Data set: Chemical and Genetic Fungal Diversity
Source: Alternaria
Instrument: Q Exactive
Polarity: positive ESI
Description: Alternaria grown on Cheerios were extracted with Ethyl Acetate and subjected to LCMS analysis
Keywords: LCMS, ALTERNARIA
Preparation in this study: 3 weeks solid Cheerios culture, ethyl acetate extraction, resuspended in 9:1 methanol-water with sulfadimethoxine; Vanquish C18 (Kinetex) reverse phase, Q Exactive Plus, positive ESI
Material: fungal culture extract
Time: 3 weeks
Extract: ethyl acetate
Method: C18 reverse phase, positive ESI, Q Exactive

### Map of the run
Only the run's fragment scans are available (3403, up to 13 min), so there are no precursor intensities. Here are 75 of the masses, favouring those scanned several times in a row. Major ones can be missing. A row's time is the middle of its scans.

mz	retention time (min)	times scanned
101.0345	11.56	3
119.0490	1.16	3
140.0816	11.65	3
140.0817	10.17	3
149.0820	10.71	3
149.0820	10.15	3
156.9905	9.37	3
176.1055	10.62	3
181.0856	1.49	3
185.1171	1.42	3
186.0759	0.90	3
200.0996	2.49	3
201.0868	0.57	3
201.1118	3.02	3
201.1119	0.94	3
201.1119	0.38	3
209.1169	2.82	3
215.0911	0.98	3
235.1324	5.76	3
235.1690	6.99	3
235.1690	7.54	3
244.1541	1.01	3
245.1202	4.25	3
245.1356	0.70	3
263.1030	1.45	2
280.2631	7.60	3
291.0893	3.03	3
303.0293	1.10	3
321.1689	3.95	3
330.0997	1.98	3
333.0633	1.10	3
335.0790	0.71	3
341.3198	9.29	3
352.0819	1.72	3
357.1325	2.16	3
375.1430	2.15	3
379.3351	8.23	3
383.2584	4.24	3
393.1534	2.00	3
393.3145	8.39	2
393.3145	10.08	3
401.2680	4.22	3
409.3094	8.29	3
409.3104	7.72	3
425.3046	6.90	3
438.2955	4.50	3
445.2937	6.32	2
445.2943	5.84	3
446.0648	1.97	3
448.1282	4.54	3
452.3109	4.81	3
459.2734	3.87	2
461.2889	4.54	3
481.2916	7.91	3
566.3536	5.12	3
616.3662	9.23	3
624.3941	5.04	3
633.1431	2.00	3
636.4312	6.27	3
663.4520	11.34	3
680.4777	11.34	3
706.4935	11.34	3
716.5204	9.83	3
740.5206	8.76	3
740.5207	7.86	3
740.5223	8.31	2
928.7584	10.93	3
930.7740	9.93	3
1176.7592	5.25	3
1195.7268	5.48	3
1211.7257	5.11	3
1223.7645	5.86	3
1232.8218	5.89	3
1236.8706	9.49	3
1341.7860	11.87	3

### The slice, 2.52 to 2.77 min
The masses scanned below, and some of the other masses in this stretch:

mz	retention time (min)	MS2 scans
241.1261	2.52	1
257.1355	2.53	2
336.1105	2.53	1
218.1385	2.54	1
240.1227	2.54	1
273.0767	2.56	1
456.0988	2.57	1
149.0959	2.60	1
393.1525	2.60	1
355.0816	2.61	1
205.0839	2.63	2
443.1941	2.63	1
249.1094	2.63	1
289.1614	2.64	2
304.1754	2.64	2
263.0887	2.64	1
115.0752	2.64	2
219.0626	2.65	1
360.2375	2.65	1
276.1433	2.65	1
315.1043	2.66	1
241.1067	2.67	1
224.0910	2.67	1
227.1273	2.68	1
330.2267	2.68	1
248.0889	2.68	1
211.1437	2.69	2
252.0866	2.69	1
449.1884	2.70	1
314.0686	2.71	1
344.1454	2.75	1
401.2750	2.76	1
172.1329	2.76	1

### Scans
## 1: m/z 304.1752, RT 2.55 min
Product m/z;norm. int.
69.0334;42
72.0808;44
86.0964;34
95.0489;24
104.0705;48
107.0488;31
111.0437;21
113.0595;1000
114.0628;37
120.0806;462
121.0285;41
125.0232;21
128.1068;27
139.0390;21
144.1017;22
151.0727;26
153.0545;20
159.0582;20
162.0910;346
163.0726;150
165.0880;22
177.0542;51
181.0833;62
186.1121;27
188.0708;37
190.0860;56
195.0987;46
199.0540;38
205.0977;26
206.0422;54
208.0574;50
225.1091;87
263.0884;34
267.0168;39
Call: Ion formula probably C14H26NO6+.
Peak assignments:
69.0334 C4H5O+
72.0808 C4H10N+
104.0705 C4H10NO2+
113.0595 C6H9O2+
120.0806 C8H10N+
121.0285 C7H5O2+
162.0910 C10H12NO+
190.0860 C11H12NO2+

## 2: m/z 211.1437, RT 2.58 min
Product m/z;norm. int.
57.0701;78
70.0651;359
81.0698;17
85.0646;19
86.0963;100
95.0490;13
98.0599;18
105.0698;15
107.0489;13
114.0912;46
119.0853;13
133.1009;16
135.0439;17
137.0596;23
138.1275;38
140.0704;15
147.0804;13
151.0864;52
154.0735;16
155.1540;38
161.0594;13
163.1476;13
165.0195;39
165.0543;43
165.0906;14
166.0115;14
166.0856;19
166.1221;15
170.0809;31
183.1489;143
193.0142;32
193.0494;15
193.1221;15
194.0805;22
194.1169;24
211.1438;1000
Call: Tentatively Cyclo(proline-leucine), CC(C)CC1NC(=O)C2CCCN2C1=O or a related isomer (C11H18N2O2, [M+H]+). Likely class: Carboxylic acids and derivatives.
Peak assignments:
57.0701 C4H9+
70.0651 C4H8N+
81.0698 C6H9+
85.0646 C5H9O+
86.0963 C5H12N+
98.0599 C5H8NO+
105.0698 C8H9+
114.0912 C6H12NO+
133.1009 C10H13+
137.0596 C8H9O2+
138.1275 C9H16N+
140.0704 C7H10NO2+
151.0864 C8H11N2O+
155.1540 C9H19N2+
166.0856 C9H12NO2+
166.1221 C10H16NO+
183.1489 C10H19N2O+
194.1169 C11H16NO2+
211.1438 C11H19N2O2+ precursor

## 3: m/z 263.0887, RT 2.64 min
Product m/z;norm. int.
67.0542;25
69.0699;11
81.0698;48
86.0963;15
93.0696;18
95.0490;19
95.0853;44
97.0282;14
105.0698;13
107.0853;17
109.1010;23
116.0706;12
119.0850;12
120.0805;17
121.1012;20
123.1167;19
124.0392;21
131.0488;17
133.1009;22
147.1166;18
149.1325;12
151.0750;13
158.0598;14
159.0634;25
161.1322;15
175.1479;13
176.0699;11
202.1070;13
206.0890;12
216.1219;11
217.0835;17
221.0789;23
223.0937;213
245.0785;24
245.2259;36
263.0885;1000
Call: Ion formula probably C12H16NaO5+.
Peak assignments:
67.0542 C5H7+
69.0699 C5H9+
81.0698 C6H9+
93.0696 C7H9+
95.0490 C6H7O+
95.0853 C7H11+
97.0282 C5H5O2+
105.0698 C8H9+
107.0853 C8H11+
109.1010 C8H13+
119.0850 C9H11+
121.1012 C9H13+
123.1167 C9H15+
131.0488 C9H7O+
133.1009 C10H13+
151.0750 C9H11O2+
159.0634 C5H12NaO4+
217.0835 C11H14NaO3+
221.0789 C10H14NaO4+
245.0785 C12H14NaO4+
263.0885 C12H16NaO5+ precursor

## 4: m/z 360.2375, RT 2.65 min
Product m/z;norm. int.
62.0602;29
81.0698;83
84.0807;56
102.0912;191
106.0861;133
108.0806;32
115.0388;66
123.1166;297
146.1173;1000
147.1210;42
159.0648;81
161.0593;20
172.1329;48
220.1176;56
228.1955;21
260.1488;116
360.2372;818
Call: Ion C18H34NO6+, likely [M+H]+ of C18H33NO6; structure open.
Peak assignments:
81.0698 C6H9+
84.0807 C5H10N+
102.0912 C5H12NO+
106.0861 C4H12NO2+
115.0388 C5H7O3+
123.1166 C9H15+
146.1173 C7H16NO2+
159.0648 C7H11O4+
172.1329 C9H18NO2+
220.1176 C9H18NO5+
260.1488 C12H22NO5+
360.2372 C18H34NO6+ precursor
Structure candidates for C18H33NO6 [M+H]+, most likely first:
COC(=O)CCC(=O)OC1CC(C)(C)N(OCC(C)(C)O)C(C)(C)C1, p=0.04
CC(C)(O)CON1C(C)(C)CC(OC(=O)CCCC(=O)O)CC1(C)C, p=0.03
CC1(C)CC(O)CC(C)(C)N1CCOCCOC(=O)CCCC(=O)O (in silico), p=0.03
something else, p=0.90

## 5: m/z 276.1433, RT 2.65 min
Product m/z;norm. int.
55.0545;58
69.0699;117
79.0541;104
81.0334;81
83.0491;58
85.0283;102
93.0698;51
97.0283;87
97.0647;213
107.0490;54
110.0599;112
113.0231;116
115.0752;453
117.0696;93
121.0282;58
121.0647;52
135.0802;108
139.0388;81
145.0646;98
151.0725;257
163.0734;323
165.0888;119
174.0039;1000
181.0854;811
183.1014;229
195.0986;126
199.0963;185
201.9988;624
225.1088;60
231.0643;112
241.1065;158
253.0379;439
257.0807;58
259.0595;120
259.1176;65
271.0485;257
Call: Ion C12H22NO6+, likely [M+NH4]+ of C12H18O6; structure open. Much of the strong signal is not assigned to this ion.

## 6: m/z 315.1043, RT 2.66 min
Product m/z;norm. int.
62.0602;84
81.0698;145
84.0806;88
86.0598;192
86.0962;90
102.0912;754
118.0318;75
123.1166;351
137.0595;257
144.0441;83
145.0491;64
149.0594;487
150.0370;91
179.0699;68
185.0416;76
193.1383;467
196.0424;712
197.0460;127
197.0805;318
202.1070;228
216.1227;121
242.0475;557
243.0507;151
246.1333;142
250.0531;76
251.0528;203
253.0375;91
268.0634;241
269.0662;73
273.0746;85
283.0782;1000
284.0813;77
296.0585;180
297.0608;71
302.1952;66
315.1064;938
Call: Ion formula probably C12H20NaO8+. This spectrum alone may not be enough to confirm it.

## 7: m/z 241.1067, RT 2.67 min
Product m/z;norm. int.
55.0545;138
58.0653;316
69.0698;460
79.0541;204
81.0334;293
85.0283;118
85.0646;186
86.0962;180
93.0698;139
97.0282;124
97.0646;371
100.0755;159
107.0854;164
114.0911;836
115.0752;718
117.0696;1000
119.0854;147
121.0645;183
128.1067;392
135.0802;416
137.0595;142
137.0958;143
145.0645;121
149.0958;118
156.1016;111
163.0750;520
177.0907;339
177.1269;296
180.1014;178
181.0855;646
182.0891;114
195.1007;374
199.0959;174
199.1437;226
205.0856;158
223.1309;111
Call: Neutral losses: CH2O2 to 195.1007, C2H4O2 to 181.0855, CH2O2 + H2O to 177.0907, C6H10O5 to 79.0541. Fragments with one fitting formula: 149.0958 C10H13O+, 137.0958 C9H13O+, 135.0802 C9H11O+, 121.0645 C8H9O+, 119.0854 C9H11+, 117.0696 C9H9+, 115.0752 C6H11O2+, 107.0854 C8H11+, 100.0755 C5H10NO+, 97.0646 C6H9O+, 97.0282 C5H5O2+, 93.0698 C7H9+, 86.0962 C5H12N+, 85.0646 C5H9O+, 85.0283 C4H5O2+, 81.0334 C5H5O+, 79.0541 C6H7+, 69.0698 C5H9+, 58.0653 C3H8N+, 55.0545 C4H7+. Commonly read as 86.0962 (leucine or isoleucine immonium), though other structures fit.

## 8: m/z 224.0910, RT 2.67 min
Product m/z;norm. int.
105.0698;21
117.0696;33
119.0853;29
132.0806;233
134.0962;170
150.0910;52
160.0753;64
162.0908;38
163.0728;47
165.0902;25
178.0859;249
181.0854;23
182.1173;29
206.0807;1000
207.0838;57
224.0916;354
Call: Ion C11H14NO4+, likely [M+H]+ of C11H13NO4; structure open.
Peak assignments:
132.0806 C9H10N+
134.0962 C9H12N+
150.0910 C9H12NO+
160.0753 C10H10NO+
178.0859 C10H12NO2+
206.0807 C11H12NO3+
224.0916 C11H14NO4+ precursor

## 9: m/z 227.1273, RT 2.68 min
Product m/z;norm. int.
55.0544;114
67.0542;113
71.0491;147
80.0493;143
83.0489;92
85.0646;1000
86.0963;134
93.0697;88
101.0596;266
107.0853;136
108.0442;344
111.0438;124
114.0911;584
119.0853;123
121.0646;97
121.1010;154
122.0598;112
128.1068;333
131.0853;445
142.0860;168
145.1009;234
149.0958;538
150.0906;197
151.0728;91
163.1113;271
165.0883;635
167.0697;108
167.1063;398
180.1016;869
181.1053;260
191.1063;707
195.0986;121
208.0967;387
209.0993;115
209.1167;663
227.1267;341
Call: Neutral losses: H2O to 209.1167, 2 H2O to 191.1063, C2H4O2 to 167.1063, CH2O2 + H2O to 163.1113. Fragments with one fitting formula: 163.1113 C11H15O+, 149.0958 C10H13O+, 121.1010 C9H13+, 121.0646 C8H9O+, 119.0853 C9H11+, 111.0438 C6H7O2+, 107.0853 C8H11+, 101.0596 C5H9O2+, 93.0697 C7H9+, 86.0963 C5H12N+, 85.0646 C5H9O+, 83.0489 C5H7O+, 80.0493 C5H6N+, 71.0491 C4H7O+, 67.0542 C5H7+, 55.0544 C4H7+.

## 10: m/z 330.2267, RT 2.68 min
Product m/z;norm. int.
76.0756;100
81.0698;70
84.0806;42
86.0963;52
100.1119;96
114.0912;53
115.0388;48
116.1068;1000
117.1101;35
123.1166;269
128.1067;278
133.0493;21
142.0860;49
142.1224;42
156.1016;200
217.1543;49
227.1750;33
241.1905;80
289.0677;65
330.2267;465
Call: Ion C17H32NO5+, likely [M+H]+ of C17H31NO5; structure open.
Peak assignments:
76.0756 C3H10NO+
81.0698 C6H9+
84.0806 C5H10N+
86.0963 C5H12N+
100.1119 C6H14N+
114.0912 C6H12NO+
115.0388 C5H7O3+
116.1068 C6H14NO+
123.1166 C9H15+
128.1067 C7H14NO+
142.0860 C7H12NO2+
142.1224 C8H16NO+
156.1016 C8H14NO2+
330.2267 C17H32NO5+ precursor
Structure candidates for C17H31NO5 [M+H]+, most likely first:
COCCN1C(C)(C)CC(OC(=O)CCCC(=O)O)CC1(C)C (in silico), p=0.09
COCCN1C(C)(C)CC(OC(=O)CCC(=O)OC)CC1(C)C (in silico), p=0.06
something else, p=0.85

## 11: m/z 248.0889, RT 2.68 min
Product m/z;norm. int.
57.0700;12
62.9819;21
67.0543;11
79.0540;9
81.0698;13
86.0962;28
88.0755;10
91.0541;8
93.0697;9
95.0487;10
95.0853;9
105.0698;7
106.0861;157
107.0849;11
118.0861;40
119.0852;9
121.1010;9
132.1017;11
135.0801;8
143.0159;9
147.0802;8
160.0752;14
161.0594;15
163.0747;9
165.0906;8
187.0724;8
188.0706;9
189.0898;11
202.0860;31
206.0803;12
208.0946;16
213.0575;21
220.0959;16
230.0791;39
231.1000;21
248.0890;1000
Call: Ion formula probably C11H15NNaO4+.
Peak assignments:
57.0700 C4H9+
67.0543 C5H7+
79.0540 C6H7+
81.0698 C6H9+
86.0962 C5H12N+
88.0755 C4H10NO+
91.0541 C7H7+
93.0697 C7H9+
95.0487 C6H7O+
95.0853 C7H11+
105.0698 C8H9+
106.0861 C4H12NO2+
107.0849 C8H11+
118.0861 C5H12NO2+
119.0852 C9H11+
121.1010 C9H13+
135.0801 C9H11O+
147.0802 C10H11O+
160.0752 C10H10NO+
161.0594 C10H9O2+
163.0747 C10H11O2+
165.0906 C10H13O2+
187.0724 C10H12NaO2+
188.0706 C11H10NO2+
206.0803 C11H12NO3+
230.0791 C11H13NNaO3+
248.0890 C11H15NNaO4+ precursor

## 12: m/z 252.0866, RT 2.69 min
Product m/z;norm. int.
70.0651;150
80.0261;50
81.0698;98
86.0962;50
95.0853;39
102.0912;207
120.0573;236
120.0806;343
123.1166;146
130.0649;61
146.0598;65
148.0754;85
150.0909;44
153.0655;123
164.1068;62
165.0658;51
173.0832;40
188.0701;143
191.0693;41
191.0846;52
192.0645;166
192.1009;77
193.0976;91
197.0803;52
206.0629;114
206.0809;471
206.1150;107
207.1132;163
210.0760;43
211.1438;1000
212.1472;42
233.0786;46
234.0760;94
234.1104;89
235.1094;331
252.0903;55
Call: Ion formula probably C12H14NO5+.

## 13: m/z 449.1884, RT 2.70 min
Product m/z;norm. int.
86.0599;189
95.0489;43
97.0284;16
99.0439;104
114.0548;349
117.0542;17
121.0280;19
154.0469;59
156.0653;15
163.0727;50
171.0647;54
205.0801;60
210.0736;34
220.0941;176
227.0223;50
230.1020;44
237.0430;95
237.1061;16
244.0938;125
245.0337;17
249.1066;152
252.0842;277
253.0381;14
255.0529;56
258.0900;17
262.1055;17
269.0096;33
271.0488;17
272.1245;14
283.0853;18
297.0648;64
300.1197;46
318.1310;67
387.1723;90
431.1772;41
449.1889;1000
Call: Neutral losses: H2O to 431.1772. Fragments with one fitting formula: 114.0548 C5H8NO2+, 99.0439 C5H7O2+, 95.0489 C6H7O+, 86.0599 C4H8NO+.

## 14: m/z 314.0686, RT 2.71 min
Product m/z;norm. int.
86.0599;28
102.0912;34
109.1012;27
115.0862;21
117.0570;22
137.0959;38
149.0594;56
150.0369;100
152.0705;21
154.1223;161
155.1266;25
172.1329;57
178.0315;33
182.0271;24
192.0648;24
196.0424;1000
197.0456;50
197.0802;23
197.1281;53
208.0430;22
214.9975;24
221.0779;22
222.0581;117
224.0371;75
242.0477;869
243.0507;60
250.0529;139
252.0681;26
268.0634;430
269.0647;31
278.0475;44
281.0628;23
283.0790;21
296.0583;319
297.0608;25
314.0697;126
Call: Ion C13H16NO6S+, likely [M+H]+ of C13H15NO6S; structure open.
Peak assignments:
149.0594 C9H9O2+
150.0369 C8H8NS+
196.0424 C9H10NO2S+
222.0581 C11H12NO2S+
224.0371 C10H10NO3S+
242.0477 C10H12NO4S+
250.0529 C12H12NO3S+
268.0634 C12H14NO4S+
278.0475 C13H12NO4S+
296.0583 C13H14NO5S+
314.0697 C13H16NO6S+ precursor

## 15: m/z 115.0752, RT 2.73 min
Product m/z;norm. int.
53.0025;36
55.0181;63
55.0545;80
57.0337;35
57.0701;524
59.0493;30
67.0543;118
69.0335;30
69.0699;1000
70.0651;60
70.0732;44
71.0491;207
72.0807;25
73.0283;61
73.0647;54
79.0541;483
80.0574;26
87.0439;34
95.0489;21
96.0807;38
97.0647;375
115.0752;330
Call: Ion formula C6H11O2+; adduct and structure open.
Peak assignments:
55.0181 C3H3O+
55.0545 C4H7+
57.0701 C4H9+
67.0543 C5H7+
69.0699 C5H9+
71.0491 C4H7O+
73.0283 C3H5O2+
73.0647 C4H9O+
79.0541 C6H7+
97.0647 C6H9O+
115.0752 C6H11O2+ precursor

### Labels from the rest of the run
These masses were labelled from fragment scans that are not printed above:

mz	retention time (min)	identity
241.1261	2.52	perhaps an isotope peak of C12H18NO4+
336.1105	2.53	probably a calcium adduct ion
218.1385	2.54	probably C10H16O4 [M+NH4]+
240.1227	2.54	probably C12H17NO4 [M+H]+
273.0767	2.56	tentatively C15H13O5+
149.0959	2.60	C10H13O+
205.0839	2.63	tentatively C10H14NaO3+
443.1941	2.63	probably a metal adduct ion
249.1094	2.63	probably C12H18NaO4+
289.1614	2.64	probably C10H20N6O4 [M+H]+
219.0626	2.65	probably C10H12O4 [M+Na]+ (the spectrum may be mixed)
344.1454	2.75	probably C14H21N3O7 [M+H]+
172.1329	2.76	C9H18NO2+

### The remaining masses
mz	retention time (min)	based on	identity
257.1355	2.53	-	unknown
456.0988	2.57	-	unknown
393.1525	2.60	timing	probably [2M+H]+ of the molecule that gives 219.0626 (C10H12O4)
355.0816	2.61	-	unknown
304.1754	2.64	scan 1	tentatively C14H26NO6+
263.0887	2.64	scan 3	tentatively C12H16NaO5+
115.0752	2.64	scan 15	C6H11O2+
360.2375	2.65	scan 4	probably C18H33NO6 [M+H]+
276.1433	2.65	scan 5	probably C12H18O6 [M+NH4]+ (the spectrum may be mixed)
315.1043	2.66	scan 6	tentatively C12H20NaO8+
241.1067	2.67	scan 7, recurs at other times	unknown (perhaps background, or a peak's tail)
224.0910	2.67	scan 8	probably C11H13NO4 [M+H]+
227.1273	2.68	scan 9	unknown
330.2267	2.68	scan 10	probably C17H31NO5 [M+H]+
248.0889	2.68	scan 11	tentatively C11H15NNaO4+
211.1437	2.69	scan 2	tentatively Cyclo(proline-leucine) or an isomer, C11H18N2O2 [M+H]+
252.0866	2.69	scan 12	tentatively C12H14NO5+
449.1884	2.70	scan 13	unknown
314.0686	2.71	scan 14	probably C13H15NO6S [M+H]+
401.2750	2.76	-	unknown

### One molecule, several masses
- At 2.65 min, 2 masses probably come from one molecule, C10H12O4: 219.0626 [M+Na]+ and 393.1525 [2M+H]+.